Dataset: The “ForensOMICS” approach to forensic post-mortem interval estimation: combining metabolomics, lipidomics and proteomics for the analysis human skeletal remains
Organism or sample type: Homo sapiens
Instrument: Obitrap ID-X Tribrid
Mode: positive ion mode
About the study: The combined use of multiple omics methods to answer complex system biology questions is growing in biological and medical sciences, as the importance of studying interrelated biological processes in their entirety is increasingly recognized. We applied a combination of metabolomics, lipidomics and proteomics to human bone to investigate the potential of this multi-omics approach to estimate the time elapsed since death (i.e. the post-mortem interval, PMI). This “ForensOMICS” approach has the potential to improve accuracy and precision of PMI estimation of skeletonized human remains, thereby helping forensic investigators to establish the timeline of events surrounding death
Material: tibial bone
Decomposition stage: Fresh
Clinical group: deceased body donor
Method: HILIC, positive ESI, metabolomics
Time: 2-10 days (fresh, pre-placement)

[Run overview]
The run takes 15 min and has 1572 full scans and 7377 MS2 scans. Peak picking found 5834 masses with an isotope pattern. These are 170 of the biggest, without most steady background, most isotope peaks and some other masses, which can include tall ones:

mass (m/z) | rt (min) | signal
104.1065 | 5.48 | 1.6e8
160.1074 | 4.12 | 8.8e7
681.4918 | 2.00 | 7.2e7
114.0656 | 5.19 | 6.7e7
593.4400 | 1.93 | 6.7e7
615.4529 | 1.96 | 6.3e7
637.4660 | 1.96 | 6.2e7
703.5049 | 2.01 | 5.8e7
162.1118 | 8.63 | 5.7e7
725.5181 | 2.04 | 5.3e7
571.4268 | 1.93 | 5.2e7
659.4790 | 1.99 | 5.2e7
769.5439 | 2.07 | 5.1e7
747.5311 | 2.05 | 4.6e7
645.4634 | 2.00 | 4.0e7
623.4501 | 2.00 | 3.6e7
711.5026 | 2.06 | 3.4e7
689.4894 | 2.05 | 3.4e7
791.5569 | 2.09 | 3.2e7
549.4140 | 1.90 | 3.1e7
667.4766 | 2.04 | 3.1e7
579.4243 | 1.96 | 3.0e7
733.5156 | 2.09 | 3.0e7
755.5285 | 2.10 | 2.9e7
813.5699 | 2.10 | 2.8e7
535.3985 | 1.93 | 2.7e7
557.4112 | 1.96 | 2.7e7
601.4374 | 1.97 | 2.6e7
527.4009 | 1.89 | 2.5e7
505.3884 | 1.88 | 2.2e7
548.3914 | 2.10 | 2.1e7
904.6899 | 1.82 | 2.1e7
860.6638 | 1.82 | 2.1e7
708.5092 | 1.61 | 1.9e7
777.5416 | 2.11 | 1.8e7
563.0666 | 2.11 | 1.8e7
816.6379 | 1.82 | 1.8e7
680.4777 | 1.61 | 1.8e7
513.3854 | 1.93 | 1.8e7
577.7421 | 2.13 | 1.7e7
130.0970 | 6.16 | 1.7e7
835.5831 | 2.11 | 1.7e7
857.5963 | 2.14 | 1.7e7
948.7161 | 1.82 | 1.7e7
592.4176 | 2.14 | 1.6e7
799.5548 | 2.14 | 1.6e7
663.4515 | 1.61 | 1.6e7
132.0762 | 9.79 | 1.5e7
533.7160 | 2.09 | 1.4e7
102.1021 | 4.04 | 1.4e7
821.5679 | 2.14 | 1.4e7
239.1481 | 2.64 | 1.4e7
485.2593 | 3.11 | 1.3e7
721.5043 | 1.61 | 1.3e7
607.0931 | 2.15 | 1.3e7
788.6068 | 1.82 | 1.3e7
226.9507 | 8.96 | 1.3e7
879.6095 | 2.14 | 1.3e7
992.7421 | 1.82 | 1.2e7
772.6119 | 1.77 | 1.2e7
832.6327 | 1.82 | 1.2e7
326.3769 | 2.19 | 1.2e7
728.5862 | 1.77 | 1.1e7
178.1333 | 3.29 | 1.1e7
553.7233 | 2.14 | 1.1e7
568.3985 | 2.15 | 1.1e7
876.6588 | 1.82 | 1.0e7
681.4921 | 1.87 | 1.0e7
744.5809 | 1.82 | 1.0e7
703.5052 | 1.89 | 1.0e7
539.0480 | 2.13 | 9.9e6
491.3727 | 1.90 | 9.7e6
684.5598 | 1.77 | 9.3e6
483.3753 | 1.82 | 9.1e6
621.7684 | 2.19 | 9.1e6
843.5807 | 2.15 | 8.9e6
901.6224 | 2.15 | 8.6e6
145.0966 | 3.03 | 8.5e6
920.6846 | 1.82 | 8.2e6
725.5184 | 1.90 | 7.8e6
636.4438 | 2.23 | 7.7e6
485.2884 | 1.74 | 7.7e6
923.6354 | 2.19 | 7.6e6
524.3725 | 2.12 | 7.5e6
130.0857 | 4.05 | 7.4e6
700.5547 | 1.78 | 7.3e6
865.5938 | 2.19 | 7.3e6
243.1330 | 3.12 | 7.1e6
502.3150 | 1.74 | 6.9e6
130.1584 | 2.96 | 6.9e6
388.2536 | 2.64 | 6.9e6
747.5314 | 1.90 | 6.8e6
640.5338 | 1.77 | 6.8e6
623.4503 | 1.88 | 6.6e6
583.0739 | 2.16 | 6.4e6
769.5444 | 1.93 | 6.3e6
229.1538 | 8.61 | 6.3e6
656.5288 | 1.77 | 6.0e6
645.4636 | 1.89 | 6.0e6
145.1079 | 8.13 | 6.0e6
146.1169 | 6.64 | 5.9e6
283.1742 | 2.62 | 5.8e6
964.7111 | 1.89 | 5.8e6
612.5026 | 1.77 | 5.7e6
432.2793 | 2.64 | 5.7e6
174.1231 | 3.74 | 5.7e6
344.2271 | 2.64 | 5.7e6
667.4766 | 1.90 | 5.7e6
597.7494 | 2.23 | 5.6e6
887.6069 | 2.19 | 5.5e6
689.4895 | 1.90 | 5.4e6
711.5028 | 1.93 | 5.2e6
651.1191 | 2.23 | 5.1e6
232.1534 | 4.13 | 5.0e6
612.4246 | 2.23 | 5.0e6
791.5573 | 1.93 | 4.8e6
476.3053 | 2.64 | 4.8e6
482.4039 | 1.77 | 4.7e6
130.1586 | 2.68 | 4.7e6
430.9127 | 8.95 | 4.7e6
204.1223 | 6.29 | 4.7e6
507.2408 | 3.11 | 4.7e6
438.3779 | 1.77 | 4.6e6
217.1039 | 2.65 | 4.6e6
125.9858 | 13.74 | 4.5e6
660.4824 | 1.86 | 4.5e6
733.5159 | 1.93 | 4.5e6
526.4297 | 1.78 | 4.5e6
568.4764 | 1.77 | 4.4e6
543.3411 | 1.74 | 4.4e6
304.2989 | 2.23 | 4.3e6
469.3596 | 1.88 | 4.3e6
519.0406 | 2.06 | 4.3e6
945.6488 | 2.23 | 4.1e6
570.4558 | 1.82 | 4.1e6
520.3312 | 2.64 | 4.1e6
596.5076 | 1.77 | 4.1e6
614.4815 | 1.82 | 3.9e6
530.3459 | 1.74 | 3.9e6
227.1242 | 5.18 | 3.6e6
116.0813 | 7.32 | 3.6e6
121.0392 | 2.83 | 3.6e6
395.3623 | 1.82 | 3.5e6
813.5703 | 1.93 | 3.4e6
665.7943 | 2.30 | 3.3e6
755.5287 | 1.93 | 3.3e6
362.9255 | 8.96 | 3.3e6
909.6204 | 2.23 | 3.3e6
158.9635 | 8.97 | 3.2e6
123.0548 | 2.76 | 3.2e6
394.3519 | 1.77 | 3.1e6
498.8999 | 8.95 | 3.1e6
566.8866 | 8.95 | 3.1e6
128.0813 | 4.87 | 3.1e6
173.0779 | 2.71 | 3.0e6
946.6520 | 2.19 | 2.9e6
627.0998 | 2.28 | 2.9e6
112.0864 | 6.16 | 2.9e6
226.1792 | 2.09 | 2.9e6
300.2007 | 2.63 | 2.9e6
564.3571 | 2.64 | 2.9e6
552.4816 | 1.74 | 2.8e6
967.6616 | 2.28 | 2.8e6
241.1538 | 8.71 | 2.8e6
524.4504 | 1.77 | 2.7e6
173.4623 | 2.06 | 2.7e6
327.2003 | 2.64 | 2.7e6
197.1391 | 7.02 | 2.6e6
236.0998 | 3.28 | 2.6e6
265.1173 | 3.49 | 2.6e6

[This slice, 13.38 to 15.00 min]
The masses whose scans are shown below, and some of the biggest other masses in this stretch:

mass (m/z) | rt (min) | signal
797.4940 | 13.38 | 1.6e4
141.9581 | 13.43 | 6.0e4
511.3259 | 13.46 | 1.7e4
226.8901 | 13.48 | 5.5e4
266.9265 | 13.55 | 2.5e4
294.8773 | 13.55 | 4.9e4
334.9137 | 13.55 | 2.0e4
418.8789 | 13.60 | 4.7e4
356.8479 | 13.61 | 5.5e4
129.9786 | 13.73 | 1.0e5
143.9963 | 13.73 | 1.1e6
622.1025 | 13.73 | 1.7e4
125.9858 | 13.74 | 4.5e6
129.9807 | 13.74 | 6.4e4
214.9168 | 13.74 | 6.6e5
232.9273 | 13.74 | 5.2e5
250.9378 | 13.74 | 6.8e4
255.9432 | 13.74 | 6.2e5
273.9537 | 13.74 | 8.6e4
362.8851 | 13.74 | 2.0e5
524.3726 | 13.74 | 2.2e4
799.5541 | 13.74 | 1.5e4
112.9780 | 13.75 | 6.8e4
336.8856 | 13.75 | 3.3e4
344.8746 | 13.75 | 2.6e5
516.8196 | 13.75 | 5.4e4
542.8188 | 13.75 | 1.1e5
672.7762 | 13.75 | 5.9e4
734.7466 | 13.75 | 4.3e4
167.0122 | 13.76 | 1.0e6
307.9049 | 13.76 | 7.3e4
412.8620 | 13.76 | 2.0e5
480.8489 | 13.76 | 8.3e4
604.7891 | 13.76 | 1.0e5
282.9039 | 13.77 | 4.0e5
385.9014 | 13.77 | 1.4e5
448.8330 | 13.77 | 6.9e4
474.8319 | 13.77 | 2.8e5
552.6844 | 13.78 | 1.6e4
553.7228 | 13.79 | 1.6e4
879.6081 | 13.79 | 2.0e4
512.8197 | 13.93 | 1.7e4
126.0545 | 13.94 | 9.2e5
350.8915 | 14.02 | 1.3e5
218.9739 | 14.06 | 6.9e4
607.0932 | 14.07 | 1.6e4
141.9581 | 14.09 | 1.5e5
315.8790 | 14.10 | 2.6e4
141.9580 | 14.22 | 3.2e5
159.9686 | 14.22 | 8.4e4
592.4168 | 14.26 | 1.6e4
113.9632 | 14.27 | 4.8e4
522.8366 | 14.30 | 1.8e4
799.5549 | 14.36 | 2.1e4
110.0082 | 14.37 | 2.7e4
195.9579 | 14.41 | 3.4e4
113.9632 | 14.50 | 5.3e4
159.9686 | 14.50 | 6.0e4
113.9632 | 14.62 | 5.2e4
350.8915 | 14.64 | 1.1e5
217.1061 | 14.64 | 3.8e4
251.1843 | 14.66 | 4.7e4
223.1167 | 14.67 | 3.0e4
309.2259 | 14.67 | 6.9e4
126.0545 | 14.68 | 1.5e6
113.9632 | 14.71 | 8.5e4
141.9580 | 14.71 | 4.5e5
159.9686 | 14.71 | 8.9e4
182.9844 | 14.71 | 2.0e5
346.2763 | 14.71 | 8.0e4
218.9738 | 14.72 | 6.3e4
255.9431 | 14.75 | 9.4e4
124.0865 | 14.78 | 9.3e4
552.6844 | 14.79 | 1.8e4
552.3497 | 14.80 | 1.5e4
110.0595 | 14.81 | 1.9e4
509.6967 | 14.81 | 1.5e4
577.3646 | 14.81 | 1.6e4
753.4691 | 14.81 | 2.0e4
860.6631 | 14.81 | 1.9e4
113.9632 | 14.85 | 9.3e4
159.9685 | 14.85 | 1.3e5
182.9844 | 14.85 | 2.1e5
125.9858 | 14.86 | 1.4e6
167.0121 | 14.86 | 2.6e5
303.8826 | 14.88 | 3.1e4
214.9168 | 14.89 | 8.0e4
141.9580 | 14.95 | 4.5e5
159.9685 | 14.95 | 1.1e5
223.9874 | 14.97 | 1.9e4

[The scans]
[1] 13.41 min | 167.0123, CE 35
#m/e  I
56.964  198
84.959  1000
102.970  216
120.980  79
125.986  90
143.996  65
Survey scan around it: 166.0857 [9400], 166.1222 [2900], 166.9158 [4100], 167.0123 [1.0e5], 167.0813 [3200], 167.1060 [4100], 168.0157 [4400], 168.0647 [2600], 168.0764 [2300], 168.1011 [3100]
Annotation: Reads as inorganic or metal-containing ion. Confidence 0.80.

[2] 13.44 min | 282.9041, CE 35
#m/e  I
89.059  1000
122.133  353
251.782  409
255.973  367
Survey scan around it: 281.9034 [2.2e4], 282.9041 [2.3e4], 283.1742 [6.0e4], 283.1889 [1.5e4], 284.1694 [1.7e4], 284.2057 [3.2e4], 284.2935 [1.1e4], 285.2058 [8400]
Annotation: Reads as inorganic or metal-containing ion. This scan alone may not settle the call. Confidence 0.78. The spectrum may be mixed.

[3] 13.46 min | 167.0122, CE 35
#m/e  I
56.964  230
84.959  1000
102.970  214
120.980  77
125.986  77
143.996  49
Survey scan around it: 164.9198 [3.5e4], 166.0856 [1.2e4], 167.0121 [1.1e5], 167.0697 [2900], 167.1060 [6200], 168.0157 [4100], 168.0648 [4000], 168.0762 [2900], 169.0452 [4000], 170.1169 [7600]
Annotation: Reads as inorganic or metal-containing ion. Confidence 0.80.

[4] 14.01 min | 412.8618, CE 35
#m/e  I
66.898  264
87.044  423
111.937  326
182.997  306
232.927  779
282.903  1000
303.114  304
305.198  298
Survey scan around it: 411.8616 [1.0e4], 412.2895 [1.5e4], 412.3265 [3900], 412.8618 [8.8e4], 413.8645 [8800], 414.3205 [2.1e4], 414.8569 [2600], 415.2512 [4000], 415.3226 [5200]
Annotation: Reads as inorganic or metal-containing ion. Confidence 0.80.

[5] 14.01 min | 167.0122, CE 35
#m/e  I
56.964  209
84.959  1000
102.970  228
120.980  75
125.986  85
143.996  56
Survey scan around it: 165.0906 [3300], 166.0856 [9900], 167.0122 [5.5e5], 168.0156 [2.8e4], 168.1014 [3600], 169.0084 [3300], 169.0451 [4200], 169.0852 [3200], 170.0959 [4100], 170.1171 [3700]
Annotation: Reads as inorganic or metal-containing ion. Confidence 0.80.

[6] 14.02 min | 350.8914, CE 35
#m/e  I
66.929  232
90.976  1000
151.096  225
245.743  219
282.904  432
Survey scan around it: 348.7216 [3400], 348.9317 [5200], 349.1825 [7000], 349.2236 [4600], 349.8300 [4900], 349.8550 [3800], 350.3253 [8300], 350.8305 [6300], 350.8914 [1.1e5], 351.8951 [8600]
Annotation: Reads as inorganic or metal-containing ion. This scan alone may not settle the call. Confidence 0.78.

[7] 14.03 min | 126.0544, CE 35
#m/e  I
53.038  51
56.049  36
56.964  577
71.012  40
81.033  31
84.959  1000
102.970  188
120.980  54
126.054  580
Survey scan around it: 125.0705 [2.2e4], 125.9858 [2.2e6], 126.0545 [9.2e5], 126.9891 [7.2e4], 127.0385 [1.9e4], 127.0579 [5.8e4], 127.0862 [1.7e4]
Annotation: The ion is C6H8NO2+. Some main peaks are unassigned, so the spectrum may be mixed. The spectrum may be mixed.

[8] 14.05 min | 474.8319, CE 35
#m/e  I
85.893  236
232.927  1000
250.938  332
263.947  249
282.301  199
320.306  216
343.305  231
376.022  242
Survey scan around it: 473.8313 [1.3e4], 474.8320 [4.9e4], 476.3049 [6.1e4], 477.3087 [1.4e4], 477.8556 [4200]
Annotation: Reads as inorganic or metal-containing ion. This scan alone may not settle the call. Confidence 0.78.

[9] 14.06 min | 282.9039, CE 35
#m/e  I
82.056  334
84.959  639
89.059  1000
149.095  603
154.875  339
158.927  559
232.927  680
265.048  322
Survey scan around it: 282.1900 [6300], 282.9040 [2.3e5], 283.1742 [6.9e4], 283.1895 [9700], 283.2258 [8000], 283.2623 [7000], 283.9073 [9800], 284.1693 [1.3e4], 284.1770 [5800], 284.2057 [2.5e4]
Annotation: Reads as inorganic or metal-containing ion. This scan alone may not settle the call. Confidence 0.78.

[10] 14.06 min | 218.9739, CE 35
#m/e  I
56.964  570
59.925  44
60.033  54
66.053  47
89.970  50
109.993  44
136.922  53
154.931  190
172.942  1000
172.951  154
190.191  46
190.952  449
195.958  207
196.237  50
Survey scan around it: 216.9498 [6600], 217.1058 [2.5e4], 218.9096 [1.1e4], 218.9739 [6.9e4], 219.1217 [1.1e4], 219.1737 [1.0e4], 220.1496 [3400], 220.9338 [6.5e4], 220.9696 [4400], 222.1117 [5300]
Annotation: Reads as inorganic or metal-containing ion. Confidence 0.80.

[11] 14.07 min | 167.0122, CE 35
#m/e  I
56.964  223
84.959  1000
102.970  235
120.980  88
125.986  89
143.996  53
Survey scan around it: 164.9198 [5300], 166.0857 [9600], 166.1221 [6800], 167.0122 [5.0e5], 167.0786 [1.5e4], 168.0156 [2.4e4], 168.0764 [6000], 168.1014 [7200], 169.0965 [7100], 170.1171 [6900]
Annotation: Reads as inorganic or metal-containing ion. Confidence 0.80.

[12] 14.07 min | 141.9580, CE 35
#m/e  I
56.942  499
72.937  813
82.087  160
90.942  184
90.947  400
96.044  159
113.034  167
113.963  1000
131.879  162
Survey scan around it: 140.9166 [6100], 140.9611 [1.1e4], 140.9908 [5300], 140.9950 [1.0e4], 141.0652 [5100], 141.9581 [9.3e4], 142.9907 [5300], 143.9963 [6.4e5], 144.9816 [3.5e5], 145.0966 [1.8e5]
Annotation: Reads as inorganic or metal-containing ion. Confidence 0.80.

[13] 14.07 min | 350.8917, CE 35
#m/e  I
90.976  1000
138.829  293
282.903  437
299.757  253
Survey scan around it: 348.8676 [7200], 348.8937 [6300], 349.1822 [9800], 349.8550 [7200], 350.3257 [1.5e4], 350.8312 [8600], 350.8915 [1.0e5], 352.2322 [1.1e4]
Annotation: Reads as inorganic or metal-containing ion. Confidence 0.80.

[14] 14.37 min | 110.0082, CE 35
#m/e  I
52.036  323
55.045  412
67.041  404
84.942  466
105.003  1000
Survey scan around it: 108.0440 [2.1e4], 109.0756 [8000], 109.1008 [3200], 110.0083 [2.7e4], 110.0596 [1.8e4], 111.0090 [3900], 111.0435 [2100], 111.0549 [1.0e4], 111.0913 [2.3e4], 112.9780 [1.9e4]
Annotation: Reads as magnesium adduct ion (MgC3H4NO2+). This scan alone may not settle the call. Confidence 0.94.

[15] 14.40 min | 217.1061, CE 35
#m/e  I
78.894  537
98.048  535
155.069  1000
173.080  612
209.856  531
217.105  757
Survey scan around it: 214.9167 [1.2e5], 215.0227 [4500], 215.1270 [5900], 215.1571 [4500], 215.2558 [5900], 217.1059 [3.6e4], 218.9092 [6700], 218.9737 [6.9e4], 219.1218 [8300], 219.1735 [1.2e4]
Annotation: Ion C10H17O5+, likely [M+H]+ of C10H16O5; structure open. This scan alone may not settle the call. Confidence 0.76.
Annotated peaks:
  217.105 = C10H17O5+ (precursor)
  173.080 = C8H13O4+ loss of C2H4O
  155.069 = C8H11O3+ loss of C2H6O2

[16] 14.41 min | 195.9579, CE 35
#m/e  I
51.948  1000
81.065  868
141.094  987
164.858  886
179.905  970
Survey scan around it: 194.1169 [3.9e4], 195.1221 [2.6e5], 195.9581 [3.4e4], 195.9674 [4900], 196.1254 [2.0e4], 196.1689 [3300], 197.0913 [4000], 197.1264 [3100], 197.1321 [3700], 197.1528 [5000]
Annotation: Reads as inorganic or metal-containing ion. Confidence 0.65.

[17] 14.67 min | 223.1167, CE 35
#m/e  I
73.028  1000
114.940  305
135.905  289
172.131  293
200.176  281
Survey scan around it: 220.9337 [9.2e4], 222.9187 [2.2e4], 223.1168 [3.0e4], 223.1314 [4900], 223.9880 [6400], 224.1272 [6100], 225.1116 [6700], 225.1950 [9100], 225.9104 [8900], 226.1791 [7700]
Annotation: Best ion formula, uncertain: C9H19O6+. Some main peaks are unassigned, so the spectrum may be mixed.

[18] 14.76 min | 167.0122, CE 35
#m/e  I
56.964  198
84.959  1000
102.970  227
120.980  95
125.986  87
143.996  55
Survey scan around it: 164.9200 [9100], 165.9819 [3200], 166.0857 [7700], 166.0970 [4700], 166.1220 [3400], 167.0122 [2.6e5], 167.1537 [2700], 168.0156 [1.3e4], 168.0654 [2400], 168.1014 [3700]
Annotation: Reads as inorganic or metal-containing ion. Confidence 0.80.

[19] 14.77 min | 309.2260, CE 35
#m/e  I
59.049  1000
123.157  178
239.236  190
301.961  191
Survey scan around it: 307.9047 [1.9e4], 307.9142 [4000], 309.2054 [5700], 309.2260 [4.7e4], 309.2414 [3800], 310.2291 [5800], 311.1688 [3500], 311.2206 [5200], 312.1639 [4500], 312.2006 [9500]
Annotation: Tentatively PPG (5), CC(O)COC(C)COC(C)COC(C)COC(C)CO (C15H32O6, [M+H]+). Confidence 0.57.
Annotated peaks:
  59.049 = C3H7O+
Ranked candidates for C15H32O6 [M+H]+:
  PPG (5), CC(O)COC(C)COC(C)COC(C)COC(C)CO (0.57)
  none of these (0.43)

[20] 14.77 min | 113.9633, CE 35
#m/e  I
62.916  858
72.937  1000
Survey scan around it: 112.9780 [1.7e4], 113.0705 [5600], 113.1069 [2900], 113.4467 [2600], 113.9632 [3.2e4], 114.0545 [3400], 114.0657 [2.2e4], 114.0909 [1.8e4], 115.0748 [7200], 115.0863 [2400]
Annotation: Reads as iron adduct ion (FeC2H4NO+). This scan alone may not settle the call. Confidence 0.95. The spectrum may be mixed.

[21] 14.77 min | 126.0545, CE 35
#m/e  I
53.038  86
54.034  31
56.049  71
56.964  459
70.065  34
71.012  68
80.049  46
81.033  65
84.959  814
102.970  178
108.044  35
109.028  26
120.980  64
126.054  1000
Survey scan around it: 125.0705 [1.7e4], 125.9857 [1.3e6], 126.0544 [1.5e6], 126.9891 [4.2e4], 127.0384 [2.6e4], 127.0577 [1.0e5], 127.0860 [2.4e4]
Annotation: The ion is C6H8NO2+. Some main peaks are unassigned, so the spectrum may be mixed.

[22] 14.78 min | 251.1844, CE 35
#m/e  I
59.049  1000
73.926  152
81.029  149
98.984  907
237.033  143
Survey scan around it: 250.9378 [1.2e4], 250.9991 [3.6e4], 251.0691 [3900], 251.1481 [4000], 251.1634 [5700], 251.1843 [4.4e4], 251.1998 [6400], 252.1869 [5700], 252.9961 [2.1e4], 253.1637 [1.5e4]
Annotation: Best ion formula, uncertain: C12H27O5+. Some main peaks are unassigned, so the spectrum may be mixed. The spectrum may be mixed.

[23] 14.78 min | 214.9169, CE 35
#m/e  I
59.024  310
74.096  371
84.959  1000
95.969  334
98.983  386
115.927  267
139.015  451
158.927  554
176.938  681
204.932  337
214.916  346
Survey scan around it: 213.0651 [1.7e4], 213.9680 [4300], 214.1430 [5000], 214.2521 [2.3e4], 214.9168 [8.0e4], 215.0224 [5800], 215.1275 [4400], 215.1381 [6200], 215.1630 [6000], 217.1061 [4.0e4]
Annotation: Reads as inorganic or metal-containing ion. Confidence 0.80.

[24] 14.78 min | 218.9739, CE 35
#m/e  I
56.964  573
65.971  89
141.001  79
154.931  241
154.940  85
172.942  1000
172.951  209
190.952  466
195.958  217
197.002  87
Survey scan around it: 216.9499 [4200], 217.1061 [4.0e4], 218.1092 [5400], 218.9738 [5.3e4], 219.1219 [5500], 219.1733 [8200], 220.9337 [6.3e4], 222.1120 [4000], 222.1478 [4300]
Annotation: Reads as inorganic or metal-containing ion. Confidence 0.80.

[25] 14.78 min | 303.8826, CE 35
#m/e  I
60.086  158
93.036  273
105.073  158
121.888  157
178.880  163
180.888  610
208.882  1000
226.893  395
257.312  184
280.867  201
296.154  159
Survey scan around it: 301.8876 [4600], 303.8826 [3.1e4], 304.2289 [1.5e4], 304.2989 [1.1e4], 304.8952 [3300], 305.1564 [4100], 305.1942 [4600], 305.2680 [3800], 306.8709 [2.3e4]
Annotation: Reads as inorganic or metal-containing ion. Confidence 0.80.

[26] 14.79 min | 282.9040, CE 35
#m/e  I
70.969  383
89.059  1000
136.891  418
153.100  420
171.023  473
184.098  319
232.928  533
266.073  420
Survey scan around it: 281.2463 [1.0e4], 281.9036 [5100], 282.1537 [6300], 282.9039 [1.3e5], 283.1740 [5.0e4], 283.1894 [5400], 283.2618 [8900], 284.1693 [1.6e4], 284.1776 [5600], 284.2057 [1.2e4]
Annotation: Reads as inorganic or metal-containing ion. This scan alone may not settle the call. Confidence 0.78.

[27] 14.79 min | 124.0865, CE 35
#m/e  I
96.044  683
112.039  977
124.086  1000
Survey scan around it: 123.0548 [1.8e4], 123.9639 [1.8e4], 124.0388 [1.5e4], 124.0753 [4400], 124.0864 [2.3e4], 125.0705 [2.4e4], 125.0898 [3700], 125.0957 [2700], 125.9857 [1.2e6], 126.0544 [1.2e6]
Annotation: Best ion formula, uncertain: C6H10N3+. The spectrum may be mixed.

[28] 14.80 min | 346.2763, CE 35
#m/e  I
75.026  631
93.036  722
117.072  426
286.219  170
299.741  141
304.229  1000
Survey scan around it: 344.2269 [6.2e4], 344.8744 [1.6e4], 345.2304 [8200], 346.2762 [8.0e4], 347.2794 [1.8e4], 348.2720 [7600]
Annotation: Losses from the precursor: C3H6 to 304.229. Formula candidates: C19H40NO2S+ 0.59. If right, neutral C19H39NO2S, [M+H]+. Assuming C19H40NO2S+: assigned ions: 304.229 C16H34NO2S+, 286.219 C16H32NOS+, 117.072 C6H13S+, 93.036 C3H9OS+, 75.026 C3H7S+.

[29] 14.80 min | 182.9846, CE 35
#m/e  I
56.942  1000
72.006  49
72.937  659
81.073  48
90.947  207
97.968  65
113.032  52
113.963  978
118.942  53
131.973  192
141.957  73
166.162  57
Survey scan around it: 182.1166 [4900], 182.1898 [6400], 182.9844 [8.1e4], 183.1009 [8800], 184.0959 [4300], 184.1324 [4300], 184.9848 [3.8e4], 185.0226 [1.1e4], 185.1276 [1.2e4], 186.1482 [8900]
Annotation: Reads as inorganic or metal-containing ion. Confidence 0.80.

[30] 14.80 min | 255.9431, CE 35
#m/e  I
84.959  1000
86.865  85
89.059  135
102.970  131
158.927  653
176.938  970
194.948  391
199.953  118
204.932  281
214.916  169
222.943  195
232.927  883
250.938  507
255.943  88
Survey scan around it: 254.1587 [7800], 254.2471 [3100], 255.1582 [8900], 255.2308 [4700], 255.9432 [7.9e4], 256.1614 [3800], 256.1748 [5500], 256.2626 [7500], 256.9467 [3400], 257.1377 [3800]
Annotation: Reads as inorganic or metal-containing ion. Confidence 0.80.

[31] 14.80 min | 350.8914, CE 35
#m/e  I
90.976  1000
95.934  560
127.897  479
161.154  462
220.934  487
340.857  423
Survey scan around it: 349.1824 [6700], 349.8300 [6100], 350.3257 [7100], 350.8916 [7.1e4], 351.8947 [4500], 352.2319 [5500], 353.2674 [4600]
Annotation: Reads as inorganic or metal-containing ion. Confidence 0.65.

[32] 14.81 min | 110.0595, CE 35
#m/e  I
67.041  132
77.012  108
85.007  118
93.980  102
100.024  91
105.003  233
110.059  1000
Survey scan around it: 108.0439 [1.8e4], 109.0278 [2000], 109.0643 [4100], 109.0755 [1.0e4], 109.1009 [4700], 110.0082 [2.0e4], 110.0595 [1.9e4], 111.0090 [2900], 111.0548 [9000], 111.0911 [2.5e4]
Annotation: Best ion formula, uncertain: C6H8NO+. The spectrum may be mixed.

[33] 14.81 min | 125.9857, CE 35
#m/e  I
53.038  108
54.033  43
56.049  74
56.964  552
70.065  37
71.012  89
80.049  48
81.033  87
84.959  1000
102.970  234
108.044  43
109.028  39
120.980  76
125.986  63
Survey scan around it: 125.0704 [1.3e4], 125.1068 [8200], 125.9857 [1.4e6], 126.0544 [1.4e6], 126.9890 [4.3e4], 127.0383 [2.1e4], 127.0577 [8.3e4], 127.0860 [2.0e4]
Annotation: Reads as calcium adduct ion (CaC3H4NO2+). Confidence 0.65. The spectrum may be mixed.

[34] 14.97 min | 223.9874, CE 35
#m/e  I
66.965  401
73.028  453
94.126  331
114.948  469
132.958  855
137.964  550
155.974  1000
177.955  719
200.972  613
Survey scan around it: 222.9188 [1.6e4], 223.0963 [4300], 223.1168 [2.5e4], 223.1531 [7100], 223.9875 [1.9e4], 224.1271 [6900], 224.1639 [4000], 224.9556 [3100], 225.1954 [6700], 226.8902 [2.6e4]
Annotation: Reads as inorganic or metal-containing ion. Confidence 0.65.

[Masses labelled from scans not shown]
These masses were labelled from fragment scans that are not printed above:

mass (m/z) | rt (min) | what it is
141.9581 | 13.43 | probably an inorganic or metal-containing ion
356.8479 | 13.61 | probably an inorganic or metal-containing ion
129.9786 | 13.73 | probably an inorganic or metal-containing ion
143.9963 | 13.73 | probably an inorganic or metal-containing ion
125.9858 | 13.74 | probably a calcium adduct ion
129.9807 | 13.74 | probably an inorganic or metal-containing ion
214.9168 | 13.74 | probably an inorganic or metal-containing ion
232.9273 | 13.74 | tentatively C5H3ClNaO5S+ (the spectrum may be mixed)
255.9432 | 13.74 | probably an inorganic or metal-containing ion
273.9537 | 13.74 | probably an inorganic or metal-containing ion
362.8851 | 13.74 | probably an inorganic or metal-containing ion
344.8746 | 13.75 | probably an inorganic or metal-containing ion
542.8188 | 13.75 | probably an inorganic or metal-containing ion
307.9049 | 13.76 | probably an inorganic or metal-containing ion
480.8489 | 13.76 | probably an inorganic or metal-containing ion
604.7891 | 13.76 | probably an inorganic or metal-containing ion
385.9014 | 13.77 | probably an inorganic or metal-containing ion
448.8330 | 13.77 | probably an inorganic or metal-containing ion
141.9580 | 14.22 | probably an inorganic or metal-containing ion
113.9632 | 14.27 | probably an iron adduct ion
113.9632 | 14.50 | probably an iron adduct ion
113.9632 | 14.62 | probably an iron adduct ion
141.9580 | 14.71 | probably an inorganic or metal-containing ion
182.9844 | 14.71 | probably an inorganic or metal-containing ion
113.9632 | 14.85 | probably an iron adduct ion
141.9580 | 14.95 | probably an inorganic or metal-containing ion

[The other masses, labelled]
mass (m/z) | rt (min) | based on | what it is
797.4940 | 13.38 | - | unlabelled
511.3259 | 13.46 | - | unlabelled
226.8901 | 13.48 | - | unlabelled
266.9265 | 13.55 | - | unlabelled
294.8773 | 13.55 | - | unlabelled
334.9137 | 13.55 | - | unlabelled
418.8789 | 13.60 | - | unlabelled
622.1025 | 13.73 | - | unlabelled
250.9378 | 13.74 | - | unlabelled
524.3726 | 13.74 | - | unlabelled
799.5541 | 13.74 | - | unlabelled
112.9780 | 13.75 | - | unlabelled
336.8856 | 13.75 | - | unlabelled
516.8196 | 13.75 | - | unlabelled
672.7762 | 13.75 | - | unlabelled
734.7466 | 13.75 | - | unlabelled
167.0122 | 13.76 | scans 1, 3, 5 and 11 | probably an inorganic or metal-containing ion
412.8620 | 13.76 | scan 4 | probably an inorganic or metal-containing ion
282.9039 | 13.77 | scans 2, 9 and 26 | probably an inorganic or metal-containing ion
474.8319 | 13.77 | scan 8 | probably an inorganic or metal-containing ion
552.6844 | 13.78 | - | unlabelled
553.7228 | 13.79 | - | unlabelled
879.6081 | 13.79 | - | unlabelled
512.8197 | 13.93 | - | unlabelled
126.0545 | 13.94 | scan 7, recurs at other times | probably C6H8NO2+ (the spectrum may be mixed) (perhaps background, or a peak's tail)
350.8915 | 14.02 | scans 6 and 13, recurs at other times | probably an inorganic or metal-containing ion (perhaps background, or a peak's tail)
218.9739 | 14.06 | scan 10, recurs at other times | probably an inorganic or metal-containing ion (perhaps background, or a peak's tail)
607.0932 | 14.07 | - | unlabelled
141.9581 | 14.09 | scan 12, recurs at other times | probably an inorganic or metal-containing ion (perhaps background, or a peak's tail)
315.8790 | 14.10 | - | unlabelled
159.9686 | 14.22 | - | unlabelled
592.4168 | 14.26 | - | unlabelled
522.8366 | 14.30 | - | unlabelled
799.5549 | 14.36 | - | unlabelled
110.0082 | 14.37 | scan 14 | probably a magnesium adduct ion
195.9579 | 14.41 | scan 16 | probably an inorganic or metal-containing ion
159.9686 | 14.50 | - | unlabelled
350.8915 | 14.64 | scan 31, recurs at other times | probably an inorganic or metal-containing ion (perhaps background, or a peak's tail)
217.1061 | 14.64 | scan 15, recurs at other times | probably C10H16O5 [M+H]+ (perhaps background, or a peak's tail)
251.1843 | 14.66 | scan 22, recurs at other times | tentatively C12H27O5+ (the spectrum may be mixed) (perhaps background, or a peak's tail)
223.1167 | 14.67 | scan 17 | tentatively C9H19O6+ (the spectrum may be mixed)
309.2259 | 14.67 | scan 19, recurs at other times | tentatively PPG (5), C15H32O6 [M+H]+, usually a lab contaminant (perhaps background, or a peak's tail)
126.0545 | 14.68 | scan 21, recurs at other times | probably C6H8NO2+ (the spectrum may be mixed) (perhaps background, or a peak's tail)
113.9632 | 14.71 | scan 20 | probably an iron adduct ion
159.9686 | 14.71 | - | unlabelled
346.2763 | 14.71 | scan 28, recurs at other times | unlabelled (perhaps background, or a peak's tail)
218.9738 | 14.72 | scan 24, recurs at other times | probably an inorganic or metal-containing ion (perhaps background, or a peak's tail)
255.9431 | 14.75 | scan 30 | probably an inorganic or metal-containing ion
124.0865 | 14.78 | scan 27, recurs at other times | tentatively C6H10N3+ (the spectrum may be mixed) (perhaps background, or a peak's tail)
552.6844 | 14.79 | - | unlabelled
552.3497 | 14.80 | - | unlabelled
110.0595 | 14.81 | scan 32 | tentatively C6H8NO+ (the spectrum may be mixed)
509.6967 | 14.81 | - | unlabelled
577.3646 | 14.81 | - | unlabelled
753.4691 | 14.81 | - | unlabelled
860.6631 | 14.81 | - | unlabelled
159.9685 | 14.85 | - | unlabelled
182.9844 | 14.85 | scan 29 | probably an inorganic or metal-containing ion
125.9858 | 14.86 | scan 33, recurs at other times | probably a calcium adduct ion (perhaps background, or a peak's tail)
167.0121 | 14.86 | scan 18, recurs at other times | probably an inorganic or metal-containing ion (perhaps background, or a peak's tail)
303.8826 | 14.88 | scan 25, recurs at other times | probably an inorganic or metal-containing ion (perhaps background, or a peak's tail)
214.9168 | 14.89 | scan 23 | probably an inorganic or metal-containing ion
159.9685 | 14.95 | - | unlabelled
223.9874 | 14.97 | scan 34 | probably an inorganic or metal-containing ion